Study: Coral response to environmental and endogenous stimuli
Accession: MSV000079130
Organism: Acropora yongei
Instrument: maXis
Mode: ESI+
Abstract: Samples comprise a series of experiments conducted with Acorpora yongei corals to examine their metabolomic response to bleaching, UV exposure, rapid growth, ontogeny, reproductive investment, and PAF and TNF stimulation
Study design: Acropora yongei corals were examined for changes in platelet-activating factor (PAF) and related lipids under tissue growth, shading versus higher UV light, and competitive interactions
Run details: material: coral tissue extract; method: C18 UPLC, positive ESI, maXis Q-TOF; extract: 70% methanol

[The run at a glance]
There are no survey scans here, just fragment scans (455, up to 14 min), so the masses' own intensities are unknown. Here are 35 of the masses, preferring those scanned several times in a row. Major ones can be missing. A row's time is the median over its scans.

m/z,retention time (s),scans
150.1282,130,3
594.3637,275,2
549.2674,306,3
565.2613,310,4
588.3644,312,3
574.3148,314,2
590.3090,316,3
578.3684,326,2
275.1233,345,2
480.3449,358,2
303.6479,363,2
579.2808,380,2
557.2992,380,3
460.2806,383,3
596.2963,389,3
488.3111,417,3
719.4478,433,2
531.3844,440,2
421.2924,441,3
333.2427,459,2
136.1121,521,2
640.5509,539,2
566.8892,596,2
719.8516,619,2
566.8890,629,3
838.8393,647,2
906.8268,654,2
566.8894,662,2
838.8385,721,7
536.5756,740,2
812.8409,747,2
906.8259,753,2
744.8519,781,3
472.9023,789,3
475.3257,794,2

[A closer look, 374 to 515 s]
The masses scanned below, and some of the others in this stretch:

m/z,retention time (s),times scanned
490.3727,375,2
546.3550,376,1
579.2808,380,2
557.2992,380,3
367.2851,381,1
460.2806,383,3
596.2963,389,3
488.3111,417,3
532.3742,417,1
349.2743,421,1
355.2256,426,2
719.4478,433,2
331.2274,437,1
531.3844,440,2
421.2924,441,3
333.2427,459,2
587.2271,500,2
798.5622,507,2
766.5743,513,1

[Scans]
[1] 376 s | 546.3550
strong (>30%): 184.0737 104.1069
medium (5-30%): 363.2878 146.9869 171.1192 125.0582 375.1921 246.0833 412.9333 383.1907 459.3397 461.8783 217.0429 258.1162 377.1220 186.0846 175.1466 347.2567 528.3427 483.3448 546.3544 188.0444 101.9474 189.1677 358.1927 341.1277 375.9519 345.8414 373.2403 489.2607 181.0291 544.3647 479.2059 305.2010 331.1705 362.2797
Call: Ion formula C28H53NO7P+; adduct and structure open. (p = 0.98). Class: Glycerophospholipids.
Annotated peaks: 104.1069 C5H14NO+; 125.0582 C7H9O2+; 175.1466 C13H19+; 331.1705 C16H28O5P+; 347.2567 C22H35O3+; 362.2797 C19H41NO3P+; 363.2878 C23H39O3+; 375.1921 C18H32O6P+; 528.3427 C28H51NO6P+ (loss of H2O); 546.3544 precursor

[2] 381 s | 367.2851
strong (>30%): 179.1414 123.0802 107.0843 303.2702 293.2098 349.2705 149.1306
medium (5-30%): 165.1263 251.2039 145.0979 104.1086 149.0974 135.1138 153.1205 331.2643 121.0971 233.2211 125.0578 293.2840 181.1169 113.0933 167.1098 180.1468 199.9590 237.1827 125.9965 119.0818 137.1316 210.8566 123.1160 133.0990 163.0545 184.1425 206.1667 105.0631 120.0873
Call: Ion formula C22H39O4+; adduct and structure open. (p = 0.90).
Annotated peaks: 107.0843 C8H11+; 123.0802 C8H11O+; 123.1160 C9H15+; 125.0578 C7H9O2+; 137.1316 C10H17+; 149.0974 C10H13O+; 149.1306 C11H17+; 165.1263 C11H17O+; 179.1414 C12H19O+; 237.1827 C15H25O2+; 293.2098 C18H29O3+ (loss of C4H10O); 293.2840 C20H37O+ (loss of C2H2O3); 303.2702 C21H35O+ (loss of CH2O2 + H2O); 331.2643 C22H35O2+ (loss of 2 H2O); 349.2705 C22H37O3+ (loss of H2O)

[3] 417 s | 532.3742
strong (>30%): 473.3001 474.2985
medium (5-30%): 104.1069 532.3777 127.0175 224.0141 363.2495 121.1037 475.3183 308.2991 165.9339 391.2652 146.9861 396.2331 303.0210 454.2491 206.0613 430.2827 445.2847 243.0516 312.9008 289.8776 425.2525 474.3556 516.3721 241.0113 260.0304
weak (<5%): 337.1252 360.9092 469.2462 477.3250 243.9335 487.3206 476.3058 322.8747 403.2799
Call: Ion formula C26H56NNaO6P+; adduct and structure open. (p = 0.98). Class: Glycerophospholipids.
Annotated peaks: 104.1069 C5H14NO+; 391.2652 C20H40O5P+; 473.3001 C23H47NaO6P+ (loss of C3H9N); 474.2985 C22H46NNaO6P+ (loss of C4H10); 475.3183 C23H49NaO6P+ (loss of C3H7N); 487.3206 C24H49NaO6P+ (loss of C2H7N); 532.3777 precursor

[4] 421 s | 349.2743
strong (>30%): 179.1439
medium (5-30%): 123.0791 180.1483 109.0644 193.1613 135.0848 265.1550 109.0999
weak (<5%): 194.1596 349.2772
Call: C22H37O3+; most likely C22H36O3 as [M+H]+. No structure assigned. (p = 0.90).
Annotated peaks: 109.0644 C7H9O+; 109.0999 C8H13+; 123.0791 C8H11O+; 179.1439 C12H19O+; 349.2772 precursor
Structure candidates for C22H36O3 [M+H]+, most likely first: 12,15-Epoxy-13,14-dimethyleicosa-10,12,14-trienoic acid, CCCCCc1oc(C=CCCCCCCCCC(=O)O)c(C)c1C 0.50; 10-(4-octylfuran-3-yl)dec-8-enoic acid, CCCCCCCCc1cocc1CC=CCCCCCCC(=O)O 0.04; something else 0.46

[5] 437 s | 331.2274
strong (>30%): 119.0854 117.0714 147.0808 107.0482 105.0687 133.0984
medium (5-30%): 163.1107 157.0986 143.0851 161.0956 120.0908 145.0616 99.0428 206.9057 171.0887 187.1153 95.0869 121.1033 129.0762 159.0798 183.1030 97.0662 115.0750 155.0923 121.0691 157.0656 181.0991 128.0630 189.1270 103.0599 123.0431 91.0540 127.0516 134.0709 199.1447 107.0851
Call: Ion formula C21H31O3+; adduct and structure open. (p = 0.98).
Annotated peaks: 91.0540 C7H7+; 95.0869 C7H11+; 97.0662 C6H9O+; 99.0428 C5H7O2+; 105.0687 C8H9+; 107.0482 C7H7O+; 107.0851 C8H11+; 115.0750 C6H11O2+; 117.0714 C9H9+; 119.0854 C9H11+; 123.0431 C7H7O2+; 143.0851 C11H11+; 147.0808 C10H11O+; 157.0656 C11H9O+; 159.0798 C11H11O+; 161.0956 C11H13O+; 163.1107 C11H15O+; 181.0991 C14H13+; 183.1030 C10H15O3+; 189.1270 C13H17O+
Structure candidates for C21H30O3 [M+H]+, most likely first: Bezisterim, C#CC1(O)CCC2C3C(O)C=C4CC(O)CCC4(C)C3CCC21C 0.10; something else 0.90

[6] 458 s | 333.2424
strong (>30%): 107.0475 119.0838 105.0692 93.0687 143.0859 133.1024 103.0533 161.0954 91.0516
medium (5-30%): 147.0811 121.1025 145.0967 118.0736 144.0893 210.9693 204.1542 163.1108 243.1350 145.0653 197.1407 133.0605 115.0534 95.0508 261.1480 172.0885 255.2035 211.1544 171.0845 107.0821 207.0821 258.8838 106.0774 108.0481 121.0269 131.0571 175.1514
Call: Ion formula C21H33O3+; adduct and structure open. (p = 0.97).
Annotated peaks: 93.0687 C7H9+; 95.0508 C6H7O+; 103.0533 C8H7+; 105.0692 C8H9+; 107.0475 C7H7O+; 115.0534 C9H7+; 119.0838 C9H11+; 121.0269 C7H5O2+; 121.1025 C9H13+; 133.1024 C10H13+; 143.0859 C11H11+; 145.0653 C10H9O+; 147.0811 C10H11O+; 161.0954 C11H13O+; 163.1108 C11H15O+; 261.1480 C16H21O3+ (loss of C5H12)

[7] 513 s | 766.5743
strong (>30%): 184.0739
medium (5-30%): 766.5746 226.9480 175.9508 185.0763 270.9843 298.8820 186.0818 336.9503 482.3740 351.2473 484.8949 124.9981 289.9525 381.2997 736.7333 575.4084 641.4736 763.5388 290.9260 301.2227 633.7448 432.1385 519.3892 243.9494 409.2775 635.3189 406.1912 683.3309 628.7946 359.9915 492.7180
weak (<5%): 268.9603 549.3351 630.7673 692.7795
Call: Ion formula C44H81NO7P+; adduct and structure open. (p = 0.96). Class: Glycerophospholipids.
Annotated peaks: 124.9981 C2H6O4P+; 381.2997 C23H41O4+; 482.3740 C28H53NO3P+; 575.4084 C31H60O7P+; 766.5746 precursor

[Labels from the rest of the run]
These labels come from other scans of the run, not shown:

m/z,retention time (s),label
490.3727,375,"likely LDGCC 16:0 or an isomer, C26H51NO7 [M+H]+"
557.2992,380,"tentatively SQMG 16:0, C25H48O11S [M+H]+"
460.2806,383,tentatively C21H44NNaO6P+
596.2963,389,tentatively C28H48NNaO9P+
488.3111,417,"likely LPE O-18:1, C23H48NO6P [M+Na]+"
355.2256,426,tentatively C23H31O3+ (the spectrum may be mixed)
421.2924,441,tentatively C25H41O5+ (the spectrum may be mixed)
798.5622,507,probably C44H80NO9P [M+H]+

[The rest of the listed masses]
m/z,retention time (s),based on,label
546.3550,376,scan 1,C28H53NO7P+
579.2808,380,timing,probably [M+Na]+ of the molecule that gives 557.2992 (tentatively SQMG 16:0)
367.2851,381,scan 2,C22H39O4+
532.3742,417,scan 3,C26H56NNaO6P+
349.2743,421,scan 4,probably C22H36O3 [M+H]+
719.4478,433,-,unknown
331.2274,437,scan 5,C21H31O3+
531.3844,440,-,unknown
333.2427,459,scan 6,C21H33O3+
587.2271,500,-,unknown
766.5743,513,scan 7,C44H81NO7P+

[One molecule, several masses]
- At 380 s, 2 masses probably come from one molecule, tentatively SQMG 16:0 (C25H48O11S): 557.2992 [M+H]+ and 579.2808 [M+Na]+.